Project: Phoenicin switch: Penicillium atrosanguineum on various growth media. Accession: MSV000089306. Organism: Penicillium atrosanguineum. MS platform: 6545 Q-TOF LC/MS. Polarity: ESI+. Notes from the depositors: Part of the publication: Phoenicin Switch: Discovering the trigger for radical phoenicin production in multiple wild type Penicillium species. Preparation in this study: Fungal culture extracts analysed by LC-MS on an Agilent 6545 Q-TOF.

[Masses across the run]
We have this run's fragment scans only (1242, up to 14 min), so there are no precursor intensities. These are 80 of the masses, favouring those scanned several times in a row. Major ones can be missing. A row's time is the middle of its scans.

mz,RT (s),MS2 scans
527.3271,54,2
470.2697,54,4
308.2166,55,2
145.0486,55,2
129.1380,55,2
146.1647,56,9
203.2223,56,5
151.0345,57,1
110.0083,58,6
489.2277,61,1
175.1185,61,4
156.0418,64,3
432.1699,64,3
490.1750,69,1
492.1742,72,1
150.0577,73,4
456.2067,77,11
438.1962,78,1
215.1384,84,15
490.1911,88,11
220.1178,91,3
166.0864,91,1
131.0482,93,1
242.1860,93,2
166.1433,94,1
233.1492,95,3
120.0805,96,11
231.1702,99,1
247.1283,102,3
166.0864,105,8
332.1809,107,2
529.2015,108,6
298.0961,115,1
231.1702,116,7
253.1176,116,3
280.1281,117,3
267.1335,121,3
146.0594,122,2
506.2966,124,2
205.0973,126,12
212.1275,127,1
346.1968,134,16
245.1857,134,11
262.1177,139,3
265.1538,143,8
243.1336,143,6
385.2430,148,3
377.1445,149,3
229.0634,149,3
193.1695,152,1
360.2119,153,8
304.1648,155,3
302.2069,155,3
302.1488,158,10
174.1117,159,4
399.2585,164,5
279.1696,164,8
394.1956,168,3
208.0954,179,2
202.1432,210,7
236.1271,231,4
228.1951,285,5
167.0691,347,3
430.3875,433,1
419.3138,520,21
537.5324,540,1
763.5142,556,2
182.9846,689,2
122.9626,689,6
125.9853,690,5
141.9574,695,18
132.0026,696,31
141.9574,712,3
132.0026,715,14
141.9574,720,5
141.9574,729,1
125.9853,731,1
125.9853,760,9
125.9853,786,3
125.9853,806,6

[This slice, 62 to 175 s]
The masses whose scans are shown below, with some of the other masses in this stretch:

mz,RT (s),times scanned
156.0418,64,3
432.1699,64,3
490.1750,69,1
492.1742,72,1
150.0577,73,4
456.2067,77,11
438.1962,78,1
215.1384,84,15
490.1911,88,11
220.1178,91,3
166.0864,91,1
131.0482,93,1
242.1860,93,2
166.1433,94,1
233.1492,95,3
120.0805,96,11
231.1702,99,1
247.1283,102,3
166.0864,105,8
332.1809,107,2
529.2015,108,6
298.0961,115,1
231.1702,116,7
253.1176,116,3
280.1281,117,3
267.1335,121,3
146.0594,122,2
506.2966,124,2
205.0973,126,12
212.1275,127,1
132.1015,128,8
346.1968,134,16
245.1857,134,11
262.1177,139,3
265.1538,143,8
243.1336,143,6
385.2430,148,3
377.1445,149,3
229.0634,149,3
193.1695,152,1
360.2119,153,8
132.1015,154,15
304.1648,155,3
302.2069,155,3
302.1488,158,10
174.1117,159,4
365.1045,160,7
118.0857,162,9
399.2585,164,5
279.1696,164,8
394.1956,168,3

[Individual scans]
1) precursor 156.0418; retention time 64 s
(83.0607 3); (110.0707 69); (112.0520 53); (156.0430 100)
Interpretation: Composition C3H11NO4P+; not identified further. A better scan would help confirm this.

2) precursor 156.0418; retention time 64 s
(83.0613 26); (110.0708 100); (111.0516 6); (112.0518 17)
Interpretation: Composition C3H11NO4P+; not identified further. A better scan would help confirm this. Much of the strong signal is not assigned to this ion.

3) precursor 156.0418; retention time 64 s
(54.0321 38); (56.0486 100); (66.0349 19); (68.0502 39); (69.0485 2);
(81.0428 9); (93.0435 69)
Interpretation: Best ion formula, uncertain: C3H11NO4P+. A better scan would help confirm this.

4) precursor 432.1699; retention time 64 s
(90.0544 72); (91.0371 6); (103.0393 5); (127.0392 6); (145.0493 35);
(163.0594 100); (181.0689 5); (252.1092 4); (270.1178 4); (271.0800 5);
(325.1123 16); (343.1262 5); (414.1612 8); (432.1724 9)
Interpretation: Best ion formula, uncertain: C15H30NO13+.
Peak assignments:
- m/z 432.1724 precursor
- m/z 414.1612 C15H28NO12+ (loss of H2O)
- m/z 325.1123 C12H21O10+ (loss of C3H9NO3)
- m/z 271.0800 C12H15O7+
- m/z 163.0594 C6H11O5+
- m/z 145.0493 C6H9O4+
- m/z 127.0392 C6H7O3+
- m/z 103.0393 C4H7O3+

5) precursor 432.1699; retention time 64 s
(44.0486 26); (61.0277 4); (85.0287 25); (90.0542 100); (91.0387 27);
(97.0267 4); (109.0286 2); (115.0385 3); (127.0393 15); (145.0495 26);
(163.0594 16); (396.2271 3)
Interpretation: Best ion formula, uncertain: C15H30NO13+.
Peak assignments:
- m/z 163.0594 C6H11O5+
- m/z 145.0495 C6H9O4+
- m/z 127.0393 C6H7O3+
- m/z 91.0387 C3H7O3+
- m/z 85.0287 C4H5O2+

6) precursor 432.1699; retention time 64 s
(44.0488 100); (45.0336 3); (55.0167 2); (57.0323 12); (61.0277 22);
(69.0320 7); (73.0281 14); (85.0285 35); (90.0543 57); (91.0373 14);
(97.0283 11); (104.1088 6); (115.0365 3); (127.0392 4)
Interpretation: Candidate ion formulas, none certain: C28H22N3O2+ 0.57. If right, neutral C28H21N3O2, [M+H]+. If C28H22N3O2+: assigned ions: 97.0283 C5H5O2+, 90.0543 C3H8NO2+, 85.0285 C4H5O2+, 73.0281 C3H5O2+, 61.0277 C2H5O2+, 44.0488 C2H6N+. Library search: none.

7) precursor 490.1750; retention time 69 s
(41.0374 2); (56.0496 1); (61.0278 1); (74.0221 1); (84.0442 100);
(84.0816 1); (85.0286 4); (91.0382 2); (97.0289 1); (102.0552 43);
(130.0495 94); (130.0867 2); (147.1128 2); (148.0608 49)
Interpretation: Probably not a sample metabolite as such: magnesium adduct ion, MgC17H30N4O11+.

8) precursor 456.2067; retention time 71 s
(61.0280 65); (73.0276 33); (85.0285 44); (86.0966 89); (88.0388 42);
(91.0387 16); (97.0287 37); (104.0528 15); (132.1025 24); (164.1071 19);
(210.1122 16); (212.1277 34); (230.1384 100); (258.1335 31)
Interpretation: C18H34NO12+; most likely C18H33NO12 as [M+H]+. No structure assigned.
Candidates for C18H33NO12 [M+H]+, with the chance of each:
- CC(C)CC(NCC1(O)OC(CO)C(OC2OC(CO)C(O)C(O)C2O)C1O)C(=O)O 0.07
- CC(C)CC(NCC1(O)OCC(O)C(OC2OC(CO)C(O)C(O)C2O)C1O)C(=O)O 0.05
- not listed 0.88
Peak assignments:
- m/z 258.1335 C12H20NO5+ (loss of C6H14O7)
- m/z 230.1384 C11H20NO4+
- m/z 212.1277 C11H18NO3+
- m/z 210.1122 C11H16NO3+
- m/z 164.1071 C10H14NO+
- m/z 132.1025 C6H14NO2+
- m/z 97.0287 C5H5O2+
- m/z 91.0387 C3H7O3+
- m/z 88.0388 C3H6NO2+
- m/z 86.0966 C5H12N+
- m/z 85.0285 C4H5O2+
- m/z 73.0276 C3H5O2+
- m/z 61.0280 C2H5O2+

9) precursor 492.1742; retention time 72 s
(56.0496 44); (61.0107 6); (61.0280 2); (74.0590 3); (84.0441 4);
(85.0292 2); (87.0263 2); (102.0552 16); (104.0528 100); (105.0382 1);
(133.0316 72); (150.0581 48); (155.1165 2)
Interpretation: Low-mass fragments fit 102.0552 C4H8NO2+, 56.0496 C3H6N+. Formula: undetermined. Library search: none.

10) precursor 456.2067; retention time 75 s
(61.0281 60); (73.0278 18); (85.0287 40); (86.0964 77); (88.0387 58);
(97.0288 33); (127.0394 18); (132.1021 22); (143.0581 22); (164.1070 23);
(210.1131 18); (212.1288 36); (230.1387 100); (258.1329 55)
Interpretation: C18H34NO12+; most likely C18H33NO12 as [M+H]+. No structure assigned.
Candidates for C18H33NO12 [M+H]+, with the chance of each:
- CC(C)CC(NCC1(O)OC(CO)C(OC2OC(CO)C(O)C(O)C2O)C1O)C(=O)O 0.07
- CC(C)CC(NCC1(O)OCC(O)C(OC2OC(CO)C(O)C(O)C2O)C1O)C(=O)O 0.05
- not listed 0.88
Peak assignments:
- m/z 258.1329 C12H20NO5+ (loss of C6H14O7)
- m/z 230.1387 C11H20NO4+
- m/z 212.1288 C11H18NO3+
- m/z 210.1131 C11H16NO3+
- m/z 164.1070 C10H14NO+
- m/z 132.1021 C6H14NO2+
- m/z 127.0394 C6H7O3+
- m/z 97.0288 C5H5O2+
- m/z 88.0387 C3H6NO2+
- m/z 86.0964 C5H12N+
- m/z 85.0287 C4H5O2+
- m/z 73.0278 C3H5O2+
- m/z 61.0281 C2H5O2+

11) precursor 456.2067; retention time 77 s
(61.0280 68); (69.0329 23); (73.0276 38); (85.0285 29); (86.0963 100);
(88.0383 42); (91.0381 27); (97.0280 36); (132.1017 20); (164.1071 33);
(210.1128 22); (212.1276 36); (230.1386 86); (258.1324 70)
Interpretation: C18H34NO12+; most likely C18H33NO12 as [M+H]+. No structure assigned.
Candidates for C18H33NO12 [M+H]+, with the chance of each:
- CC(C)CC(NCC1(O)OC(CO)C(OC2OC(CO)C(O)C(O)C2O)C1O)C(=O)O 0.07
- CC(C)CC(NCC1(O)OCC(O)C(OC2OC(CO)C(O)C(O)C2O)C1O)C(=O)O 0.05
- not listed 0.88
Peak assignments:
- m/z 258.1324 C12H20NO5+ (loss of C6H14O7)
- m/z 230.1386 C11H20NO4+
- m/z 212.1276 C11H18NO3+
- m/z 210.1128 C11H16NO3+
- m/z 164.1071 C10H14NO+
- m/z 132.1017 C6H14NO2+
- m/z 97.0280 C5H5O2+
- m/z 91.0381 C3H7O3+
- m/z 88.0383 C3H6NO2+
- m/z 86.0963 C5H12N+
- m/z 85.0285 C4H5O2+
- m/z 73.0276 C3H5O2+
- m/z 69.0329 C4H5O+
- m/z 61.0280 C2H5O2+

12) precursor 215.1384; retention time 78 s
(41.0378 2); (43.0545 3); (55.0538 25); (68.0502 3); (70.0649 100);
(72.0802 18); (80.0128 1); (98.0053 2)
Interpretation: Likely H-Pro-Val-OH, CC(C)C(NC(=O)C1CCCN1)C(=O)O or a close isomer (C10H18N2O3, [M+H]+). Likely class: Carboxylic acids and derivatives.
Peak assignments:
- m/z 72.0802 C4H10N+ (loss of C6H9NO3)
- m/z 70.0649 C4H8N+ (loss of C6H11NO3)
- m/z 55.0538 C4H7+ (loss of C6H12N2O3)

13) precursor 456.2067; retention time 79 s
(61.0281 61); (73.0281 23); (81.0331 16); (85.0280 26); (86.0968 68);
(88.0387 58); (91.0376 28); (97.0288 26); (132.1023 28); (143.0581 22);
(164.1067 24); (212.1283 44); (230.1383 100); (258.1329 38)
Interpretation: C18H34NO12+; most likely C18H33NO12 as [M+H]+. No structure assigned.
Candidates for C18H33NO12 [M+H]+, with the chance of each:
- CC(C)CC(NCC1(O)OC(CO)C(OC2OC(CO)C(O)C(O)C2O)C1O)C(=O)O 0.07
- CC(C)CC(NCC1(O)OCC(O)C(OC2OC(CO)C(O)C(O)C2O)C1O)C(=O)O 0.05
- not listed 0.88
Peak assignments:
- m/z 258.1329 C12H20NO5+ (loss of C6H14O7)
- m/z 230.1383 C11H20NO4+
- m/z 212.1283 C11H18NO3+
- m/z 164.1067 C10H14NO+
- m/z 132.1023 C6H14NO2+
- m/z 97.0288 C5H5O2+
- m/z 88.0387 C3H6NO2+
- m/z 86.0968 C5H12N+
- m/z 85.0280 C4H5O2+
- m/z 81.0331 C5H5O+
- m/z 73.0281 C3H5O2+
- m/z 61.0281 C2H5O2+

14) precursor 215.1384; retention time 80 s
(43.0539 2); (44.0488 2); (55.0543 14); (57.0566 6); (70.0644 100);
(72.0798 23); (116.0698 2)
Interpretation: Likely H-Pro-Val-OH, CC(C)C(NC(=O)C1CCCN1)C(=O)O or a close isomer (C10H18N2O3, [M+H]+). Likely class: Carboxylic acids and derivatives.
Peak assignments:
- m/z 72.0798 C4H10N+ (loss of C6H9NO3)
- m/z 70.0644 C4H8N+ (loss of C6H11NO3)
- m/z 55.0543 C4H7+ (loss of C6H12N2O3)

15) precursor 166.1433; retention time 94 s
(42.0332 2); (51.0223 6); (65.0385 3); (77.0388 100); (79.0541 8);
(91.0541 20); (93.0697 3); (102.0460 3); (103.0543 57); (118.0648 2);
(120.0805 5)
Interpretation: Formula: undetermined. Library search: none.

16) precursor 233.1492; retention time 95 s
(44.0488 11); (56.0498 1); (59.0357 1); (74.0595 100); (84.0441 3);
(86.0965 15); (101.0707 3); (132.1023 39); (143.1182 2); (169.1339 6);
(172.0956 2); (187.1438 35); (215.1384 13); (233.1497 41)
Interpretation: C10H21N2O4+; most likely C10H20N2O4 as [M+H]+. No structure assigned. Likely class: Carboxylic acids and derivatives.
Peak assignments:
- m/z 233.1497 precursor
- m/z 215.1384 C10H19N2O3+ (loss of H2O)
- m/z 187.1438 C9H19N2O2+ (loss of CH2O2)
- m/z 169.1339 C9H17N2O+ (loss of CH2O2 + H2O)
- m/z 132.1023 C6H14NO2+ (loss of C4H7NO2)
- m/z 86.0965 C5H12N+ (loss of C5H9NO4)
- m/z 74.0595 C3H8NO+ (loss of C7H13NO3)
- m/z 44.0488 C2H6N+ (loss of C8H15NO4)

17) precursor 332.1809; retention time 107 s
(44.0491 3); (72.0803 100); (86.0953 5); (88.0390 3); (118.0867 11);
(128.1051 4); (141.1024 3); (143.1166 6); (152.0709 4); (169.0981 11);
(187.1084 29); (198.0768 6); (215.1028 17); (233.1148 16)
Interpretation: [M+H]+ of C14H25N3O6; a weak lead is Val-Asp-Val, CC(C)C(N)C(=O)NC(CC(=O)O)C(=O)NC(C(=O)O)C(C)C or something close to it.
Peak assignments:
- m/z 233.1148 C12H15N3O2+•
- m/z 215.1028 C9H15N2O4+ (loss of C5H11NO2)
- m/z 198.0768 C9H12NO4+ (loss of C5H14N2O2)
- m/z 187.1084 C8H15N2O3+ (loss of C6H11NO3)
- m/z 169.0981 C8H13N2O2+ (loss of C6H13NO4)
- m/z 152.0709 C8H10NO2+ (loss of C6H16N2O4)
- m/z 118.0867 C5H12NO2+
- m/z 72.0803 C4H10N+

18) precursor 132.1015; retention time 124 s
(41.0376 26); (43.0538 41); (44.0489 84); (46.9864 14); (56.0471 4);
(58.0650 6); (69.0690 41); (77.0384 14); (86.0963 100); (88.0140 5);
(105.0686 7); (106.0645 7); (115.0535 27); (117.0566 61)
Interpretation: Likely Leucine, CC(C)CC(N)C(=O)O or a close isomer (C6H13NO2, [M+H]+). Likely class: Carboxylic acids and derivatives.
Peak assignments:
- m/z 86.0963 C5H12N+ (loss of CH2O2)
- m/z 69.0690 C5H9+ (loss of CH5NO2)
- m/z 58.0650 C3H8N+ (loss of C3H6O2)
- m/z 44.0489 C2H6N+ (loss of C4H8O2)
- m/z 43.0538 C3H7+ (loss of C3H7NO2)
- m/z 41.0376 C3H5+ (loss of C3H9NO2)

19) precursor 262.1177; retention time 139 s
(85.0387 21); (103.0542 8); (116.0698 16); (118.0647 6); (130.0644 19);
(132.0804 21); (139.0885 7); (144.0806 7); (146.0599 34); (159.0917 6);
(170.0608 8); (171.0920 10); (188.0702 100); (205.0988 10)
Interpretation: [M+H]+ of C13H15N3O3; a weak lead is Glycyl-tryptophan, NCC(=O)NC(Cc1c[nH]c2ccccc12)C(=O)O or something close to it. Likely class: Carboxylic acids and derivatives.
Peak assignments:
- m/z 188.0702 C11H10NO2+ (loss of C2H6N2O)
- m/z 171.0920 C11H11N2+ (loss of C2H5NO3)
- m/z 170.0608 C11H8NO+ (loss of C2H8N2O2)
- m/z 159.0917 C10H11N2+ (loss of C3H5NO3)
- m/z 146.0599 C9H8NO+ (loss of C4H8N2O2)
- m/z 144.0806 C10H10N+ (loss of C3H6N2O3)
- m/z 132.0804 C9H10N+ (loss of C4H6N2O3)
- m/z 130.0644 C9H8N+ (loss of C4H8N2O3)
- m/z 118.0647 C8H8N+ (loss of C5H8N2O3)
- m/z 116.0698 C5H10NO2+ (loss of C8H6N2O)
- m/z 103.0542 C8H7+ (loss of C5H9N3O3)
- m/z 85.0387 C3H5N2O+ (loss of C10H11NO2)

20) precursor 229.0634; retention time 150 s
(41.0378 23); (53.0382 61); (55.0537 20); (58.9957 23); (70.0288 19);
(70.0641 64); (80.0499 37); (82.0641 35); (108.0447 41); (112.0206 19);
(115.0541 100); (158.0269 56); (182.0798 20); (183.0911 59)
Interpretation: C9H13N2O3S+; most likely C9H12N2O3S as [M+H]+. No structure assigned.
Candidates for C9H12N2O3S [M+H]+, with the chance of each:
- CNC1C(=O)N2C(C(=O)O)=C(C)CSC12 0.10
- CCC1=C(C(=O)O)N2C(=O)C(N)C2SC1 0.05
- not listed 0.85
Peak assignments:
- m/z 158.0269 C6H8NO2S+ (loss of C3H5NO)
- m/z 115.0541 C9H7+
- m/z 112.0206 C5H6NS+ (loss of C4H7NO3)
- m/z 108.0447 C6H6NO+ (loss of C3H7NO2S)
- m/z 80.0499 C5H6N+ (loss of C4H7NO3S)
- m/z 70.0288 C3H4NO+ (loss of C6H9NO2S)
- m/z 58.9957 C2H3S+ (loss of C7H10N2O3)
- m/z 55.0537 C4H7+ (loss of C5H6N2O3S)
- m/z 53.0382 C4H5+ (loss of C5H8N2O3S)
- m/z 41.0378 C3H5+ (loss of C6H8N2O3S)

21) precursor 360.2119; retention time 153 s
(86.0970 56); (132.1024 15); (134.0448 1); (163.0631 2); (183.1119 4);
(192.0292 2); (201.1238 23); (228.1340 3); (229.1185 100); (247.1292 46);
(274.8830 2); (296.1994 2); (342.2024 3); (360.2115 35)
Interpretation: C16H30N3O6+; most likely C16H29N3O6 as [M+H]+. No structure assigned.
Candidates for C16H29N3O6 [M+H]+, with the chance of each:
- Ile-Asp-Ile, CCC(C)C(N)C(=O)NC(CC(=O)O)C(=O)NC(C(=O)O)C(C)CC 0.13
- Leu-Asp-Ile, CCC(C)C(NC(=O)C(CC(=O)O)NC(=O)C(N)CC(C)C)C(=O)O 0.08
- Ile-Asp-Leu, CCC(C)C(N)C(=O)NC(CC(=O)O)C(=O)NC(CC(C)C)C(=O)O 0.06
- Leu-Asp-Leu, CC(C)CC(N)C(=O)NC(CC(=O)O)C(=O)NC(CC(C)C)C(=O)O 0.06
- not listed 0.67
Peak assignments:
- m/z 360.2115 precursor
- m/z 247.1292 C10H19N2O5+ (loss of C6H11NO)
- m/z 229.1185 C10H17N2O4+ (loss of C6H13NO2)
- m/z 201.1238 C9H17N2O3+ (loss of C7H13NO3)
- m/z 183.1119 C9H15N2O2+ (loss of C7H15NO4)
- m/z 132.1024 C6H14NO2+
- m/z 86.0970 C5H12N+

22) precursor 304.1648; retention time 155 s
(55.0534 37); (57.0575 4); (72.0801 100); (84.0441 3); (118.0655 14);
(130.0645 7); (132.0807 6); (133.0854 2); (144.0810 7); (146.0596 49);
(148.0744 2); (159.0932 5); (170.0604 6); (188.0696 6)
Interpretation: Likely Val-trp, CC(C)C(N)C(=O)NC(Cc1c[nH]c2ccccc12)C(=O)O or a close isomer (C16H21N3O3, [M+H]+). Likely class: Carboxylic acids and derivatives.
Peak assignments:
- m/z 188.0696 C11H10NO2+ (loss of C5H12N2O)
- m/z 170.0604 C11H8NO+ (loss of C5H14N2O2)
- m/z 146.0596 C9H8NO+ (loss of C7H14N2O2)
- m/z 144.0810 C10H10N+ (loss of C6H12N2O3)
- m/z 132.0807 C9H10N+ (loss of C7H12N2O3)
- m/z 130.0645 C9H8N+ (loss of C7H14N2O3)
- m/z 118.0655 C8H8N+ (loss of C8H14N2O3)
- m/z 72.0801 C4H10N+
- m/z 55.0534 C4H7+

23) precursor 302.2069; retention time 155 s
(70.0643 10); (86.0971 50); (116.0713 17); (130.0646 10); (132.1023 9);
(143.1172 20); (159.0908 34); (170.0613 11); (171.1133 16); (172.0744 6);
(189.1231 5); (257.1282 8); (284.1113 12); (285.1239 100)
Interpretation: C14H28N3O4+; most likely C14H27N3O4 as [M+H]+. No structure assigned.
Peak assignments:
- m/z 189.1231 C8H17N2O3+ (loss of C6H11NO)
- m/z 171.1133 C8H15N2O2+ (loss of C6H13NO2)
- m/z 159.0908 C10H11N2+
- m/z 143.1172 C7H15N2O+ (loss of C7H13NO3)
- m/z 132.1023 C6H14NO2+ (loss of C8H14N2O2)
- m/z 130.0646 C9H8N+
- m/z 116.0713 C5H10NO2+ (loss of C9H18N2O2)
- m/z 86.0971 C5H12N+
- m/z 70.0643 C4H8N+

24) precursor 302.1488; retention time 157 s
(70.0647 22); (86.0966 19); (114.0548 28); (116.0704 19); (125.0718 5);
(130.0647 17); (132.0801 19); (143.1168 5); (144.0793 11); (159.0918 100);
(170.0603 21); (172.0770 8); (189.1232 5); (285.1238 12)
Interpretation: Likely trp-pro, NC(Cc1c[nH]c2ccccc12)C(=O)N1CCCC1C(=O)O or a close isomer (C16H19N3O3, [M+H]+). Likely class: Carboxylic acids and derivatives.
Peak assignments:
- m/z 285.1238 C16H17N2O3+ (loss of NH3)
- m/z 170.0603 C11H8NO+ (loss of C5H12N2O2)
- m/z 159.0918 C10H11N2+ (loss of C6H9NO3)
- m/z 132.0801 C9H10N+ (loss of C7H10N2O3)
- m/z 130.0647 C9H8N+ (loss of C7H12N2O3)
- m/z 125.0718 C6H9N2O+ (loss of C10H11NO2)
- m/z 116.0704 C5H10NO2+ (loss of C11H10N2O)
- m/z 114.0548 C5H8NO2+ (loss of C11H12N2O)
- m/z 86.0966 C5H12N+
- m/z 70.0647 C4H8N+

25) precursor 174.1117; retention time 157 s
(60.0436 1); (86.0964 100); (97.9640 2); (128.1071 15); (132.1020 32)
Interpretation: [M+H]+ of C8H15NO3; a weak lead is N-acetyl-l-leucine, CC(=O)NC(CC(C)C)C(=O)O or something close to it. Likely class: Carboxylic acids and derivatives. A better scan would help confirm this.
Peak assignments:
- m/z 132.1020 C6H14NO2+ (loss of C2H2O)
- m/z 128.1071 C7H14NO+ (loss of CH2O2)
- m/z 86.0964 C5H12N+ (loss of C3H4O3)

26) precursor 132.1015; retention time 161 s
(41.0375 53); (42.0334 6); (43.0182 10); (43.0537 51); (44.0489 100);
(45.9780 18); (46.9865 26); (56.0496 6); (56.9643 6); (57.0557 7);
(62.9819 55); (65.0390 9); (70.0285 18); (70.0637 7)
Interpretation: C6H14NO2+; most likely C6H13NO2 as [M+H]+. No structure assigned. Likely class: Carboxylic acids and derivatives.
Candidates for C6H13NO2 [M+H]+, with the chance of each:
- Leucine, CC(C)CC(N)C(=O)O 0.32
- Isoleucine, CCC(C)C(N)C(=O)O 0.05
- not listed 0.63
Peak assignments:
- m/z 70.0285 C3H4NO+
- m/z 65.0390 C5H5+
- m/z 56.0496 C3H6N+ (loss of C3H8O2)
- m/z 44.0489 C2H6N+ (loss of C4H8O2)
- m/z 43.0537 C3H7+ (loss of C3H7NO2)
- m/z 43.0182 C2H3O+ (loss of C4H11NO)
- m/z 42.0334 C2H4N+ (loss of C4H10O2)

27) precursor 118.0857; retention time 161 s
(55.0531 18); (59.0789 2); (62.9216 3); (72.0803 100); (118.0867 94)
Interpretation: Composition C5H12NO2+; not identified further. Likely class: Carboxylic acids and derivatives.
Peak assignments:
- m/z 118.0867 precursor
- m/z 72.0803 C4H10N+ (loss of CH2O2)

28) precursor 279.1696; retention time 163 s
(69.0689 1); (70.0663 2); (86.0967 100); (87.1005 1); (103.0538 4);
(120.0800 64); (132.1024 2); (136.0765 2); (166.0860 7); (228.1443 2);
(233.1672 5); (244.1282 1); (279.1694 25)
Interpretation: [M+H]+, C15H22N2O3, C(c1ccccc1)C(NC(=O)C(N)CC(C)C)C(=O)O, H-Leu-Phe-OH [level 2] Stereochemistry is not determined. (Organic acids and derivatives / Carboxylic acids and derivatives).
Peak assignments:
- m/z 279.1694 precursor
- m/z 166.0860 C9H12NO2+ (loss of C6H11NO)
- m/z 120.0800 C8H10N+ (loss of C7H13NO3)
- m/z 86.0967 C5H12N+ (loss of C10H11NO3)
- m/z 69.0689 C5H9+

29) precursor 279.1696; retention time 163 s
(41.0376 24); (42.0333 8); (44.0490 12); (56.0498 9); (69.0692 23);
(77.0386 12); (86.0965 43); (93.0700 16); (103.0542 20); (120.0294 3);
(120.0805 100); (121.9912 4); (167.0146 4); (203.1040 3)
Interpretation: H-Ile-Phe, CCC(C)C(N)C(=O)NC(Cc1ccccc1)C(=O)O or a close isomer (C15H22N2O3, [M+H]+). Likely class: Carboxylic acids and derivatives.
Peak assignments:
- m/z 120.0805 C8H10N+ (loss of C7H13NO3)
- m/z 103.0542 C8H7+ (loss of C7H16N2O3)
- m/z 93.0700 C7H9+ (loss of C8H14N2O3)
- m/z 86.0965 C5H12N+ (loss of C10H11NO3)
- m/z 77.0386 C6H5+
- m/z 69.0692 C5H9+
- m/z 56.0498 C3H6N+
- m/z 44.0490 C2H6N+
- m/z 42.0333 C2H4N+
- m/z 41.0376 C3H5+

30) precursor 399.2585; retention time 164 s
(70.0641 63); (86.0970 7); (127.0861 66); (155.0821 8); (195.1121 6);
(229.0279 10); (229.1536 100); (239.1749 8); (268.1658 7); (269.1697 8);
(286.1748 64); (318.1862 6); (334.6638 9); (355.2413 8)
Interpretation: C19H35N4O5+; most likely C19H34N4O5 as [M+H]+. No structure assigned. Likely class: Polypeptides.
Candidates for C19H34N4O5 [M+H]+, with the chance of each:
- CC(C)CC(N)C(=O)NCC(=O)N1CCCC1C(=O)NC(CC(C)C)C(=O)O (in silico) 0.04
- CCC(C)C(NC(=O)C1CCCN1C(=O)CNC(=O)C(N)CC(C)C)C(=O)O (in silico) 0.03
- CCC(C)C(N)C(=O)NCC(=O)N1CCCC1C(=O)NC(CC(C)C)C(=O)O (in silico) 0.03
- not listed 0.90
Peak assignments:
- m/z 286.1748 C13H24N3O4+ (loss of C6H11NO)
- m/z 268.1658 C13H22N3O3+ (loss of C6H13NO2)
- m/z 239.1749 C13H23N2O2+ (loss of C6H12N2O3)
- m/z 229.1536 C11H21N2O3+ (loss of C8H14N2O2)
- m/z 195.1121 C10H15N2O2+
- m/z 155.0821 C7H11N2O2+
- m/z 127.0861 C6H11N2O+
- m/z 86.0970 C5H12N+

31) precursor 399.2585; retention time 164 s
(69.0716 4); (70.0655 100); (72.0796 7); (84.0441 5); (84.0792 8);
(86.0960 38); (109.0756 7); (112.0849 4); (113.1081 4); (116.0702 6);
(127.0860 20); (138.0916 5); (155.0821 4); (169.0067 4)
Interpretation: C19H35N4O5+; most likely C19H34N4O5 as [M+H]+. No structure assigned. Likely class: Polypeptides.
Peak assignments:
- m/z 155.0821 C7H11N2O2+
- m/z 138.0916 C8H12NO+
- m/z 127.0860 C6H11N2O+
- m/z 116.0702 C5H10NO2+
- m/z 113.1081 C6H13N2+
- m/z 109.0756 C6H9N2+
- m/z 86.0960 C5H12N+
- m/z 84.0441 C4H6NO+
- m/z 70.0655 C4H8N+

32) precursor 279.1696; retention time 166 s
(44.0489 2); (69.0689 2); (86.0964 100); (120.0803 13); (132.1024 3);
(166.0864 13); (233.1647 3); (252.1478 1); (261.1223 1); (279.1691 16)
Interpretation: [M+H]+ of C15H22N2O3; a weak lead is H-Leu-Phe-OH, CC(C)CC(N)C(=O)NC(Cc1ccccc1)C(=O)O or something close to it. Likely class: Carboxylic acids and derivatives.
Peak assignments:
- m/z 279.1691 precursor
- m/z 166.0864 C9H12NO2+ (loss of C6H11NO)
- m/z 120.0803 C8H10N+ (loss of C7H13NO3)
- m/z 86.0964 C5H12N+ (loss of C10H11NO3)

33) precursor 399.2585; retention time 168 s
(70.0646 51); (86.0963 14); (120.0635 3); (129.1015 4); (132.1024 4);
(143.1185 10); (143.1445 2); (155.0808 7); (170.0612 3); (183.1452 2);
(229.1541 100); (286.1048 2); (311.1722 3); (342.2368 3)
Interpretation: [M+H]+ of C19H34N4O5; a weak lead is CCC(C)C(NC(=O)C1CCCN1C(=O)C(NC(=O)C(C)N)C(C)C)C(=O)O or something close to it.
Candidates for C19H34N4O5 [M+H]+, with the chance of each:
- CCC(C)C(NC(=O)C1CCCN1C(=O)C(NC(=O)C(C)N)C(C)C)C(=O)O 0.36
- CC(C)CC(NC(=O)C1CCCN1C(=O)C(NC(=O)C(C)N)C(C)C)C(=O)O (in silico) 0.03
- not listed 0.61
Peak assignments:
- m/z 229.1541 C11H21N2O3+ (loss of C8H14N2O2)
- m/z 155.0808 C7H11N2O2+
- m/z 143.1185 C7H15N2O+
- m/z 132.1024 C6H14NO2+
- m/z 86.0963 C5H12N+
- m/z 70.0646 C4H8N+

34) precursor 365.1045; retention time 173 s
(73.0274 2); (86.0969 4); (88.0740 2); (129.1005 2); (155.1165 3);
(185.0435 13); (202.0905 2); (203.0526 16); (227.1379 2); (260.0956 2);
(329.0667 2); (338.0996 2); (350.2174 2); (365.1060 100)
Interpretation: Losses from the precursor: C6H10O5 to 203.0526. Low-mass fragments fit 86.0969 C5H12N+. Often a marker: 86.0969 (leucine or isoleucine immonium); isomers are possible. Formula: undetermined. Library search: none.

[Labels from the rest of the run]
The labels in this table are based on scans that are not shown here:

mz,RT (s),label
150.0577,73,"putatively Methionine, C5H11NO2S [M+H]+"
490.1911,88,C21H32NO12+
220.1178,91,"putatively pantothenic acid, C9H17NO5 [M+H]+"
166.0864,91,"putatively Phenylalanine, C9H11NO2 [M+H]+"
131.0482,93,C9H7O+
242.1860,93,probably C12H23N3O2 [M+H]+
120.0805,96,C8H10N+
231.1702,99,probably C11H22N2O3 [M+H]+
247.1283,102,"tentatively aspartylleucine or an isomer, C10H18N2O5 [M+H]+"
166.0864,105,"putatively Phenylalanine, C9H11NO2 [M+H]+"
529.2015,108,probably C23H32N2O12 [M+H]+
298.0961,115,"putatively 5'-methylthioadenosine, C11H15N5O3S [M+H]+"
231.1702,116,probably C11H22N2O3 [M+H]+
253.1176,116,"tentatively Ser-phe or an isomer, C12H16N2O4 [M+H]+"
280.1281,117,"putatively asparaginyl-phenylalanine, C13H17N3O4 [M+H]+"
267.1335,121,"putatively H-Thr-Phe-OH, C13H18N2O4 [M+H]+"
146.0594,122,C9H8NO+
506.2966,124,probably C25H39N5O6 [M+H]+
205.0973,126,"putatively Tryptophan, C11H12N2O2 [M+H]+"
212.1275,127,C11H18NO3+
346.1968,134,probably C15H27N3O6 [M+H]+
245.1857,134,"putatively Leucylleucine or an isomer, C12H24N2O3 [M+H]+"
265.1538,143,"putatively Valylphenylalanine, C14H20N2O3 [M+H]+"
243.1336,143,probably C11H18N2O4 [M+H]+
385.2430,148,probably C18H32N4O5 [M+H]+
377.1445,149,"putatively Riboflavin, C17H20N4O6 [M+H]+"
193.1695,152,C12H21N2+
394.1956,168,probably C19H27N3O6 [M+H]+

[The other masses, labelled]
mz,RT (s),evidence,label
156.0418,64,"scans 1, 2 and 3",probably C3H11NO4P+
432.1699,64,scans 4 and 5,tentatively C15H30NO13+
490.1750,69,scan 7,probably a magnesium adduct ion
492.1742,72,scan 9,not assigned
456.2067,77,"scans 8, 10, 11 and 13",probably C18H33NO12 [M+H]+
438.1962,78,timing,probably [M+H-H2O]+ of the molecule that gives 456.2067 (C18H33NO12)
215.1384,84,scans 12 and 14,"likely H-Pro-Val-OH or an isomer, C10H18N2O3 [M+H]+"
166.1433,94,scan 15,not assigned
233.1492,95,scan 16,probably C10H20N2O4 [M+H]+
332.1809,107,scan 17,"tentatively Val-Asp-Val or an isomer, C14H25N3O6 [M+H]+"
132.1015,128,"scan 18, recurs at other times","likely Leucine or an isomer, C6H13NO2 [M+H]+ (perhaps background, or a peak's tail)"
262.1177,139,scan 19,"tentatively Glycyl-tryptophan or an isomer, C13H15N3O3 [M+H]+"
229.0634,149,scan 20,probably C9H12N2O3S [M+H]+
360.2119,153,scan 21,probably C16H29N3O6 [M+H]+
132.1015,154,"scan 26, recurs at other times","probably C6H13NO2 [M+H]+ (perhaps background, or a peak's tail)"
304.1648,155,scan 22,"likely Val-trp or an isomer, C16H21N3O3 [M+H]+"
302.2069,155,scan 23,probably C14H27N3O4 [M+H]+
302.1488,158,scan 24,"likely trp-pro or an isomer, C16H19N3O3 [M+H]+"
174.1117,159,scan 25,"tentatively N-acetyl-l-leucine or an isomer, C8H15NO3 [M+H]+"
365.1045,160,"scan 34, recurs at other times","not assigned (perhaps background, or a peak's tail)"
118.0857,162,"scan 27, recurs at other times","C5H12NO2+ (perhaps background, or a peak's tail)"
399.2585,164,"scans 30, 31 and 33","tentatively CCC(C)C(NC(=O)C1CCCN1C(=O)C(NC(=O)C(C)N)C(C)C)C(=O)O or an isomer, C19H34N4O5 [M+H]+"
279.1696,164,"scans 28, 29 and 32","putatively H-Leu-Phe-OH or an isomer, C15H22N2O3 [M+H]+"

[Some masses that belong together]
- At 77 s, 2 masses probably come from one molecule, C18H33NO12: 456.2067 [M+H]+ and 438.1962 [M+H-H2O]+.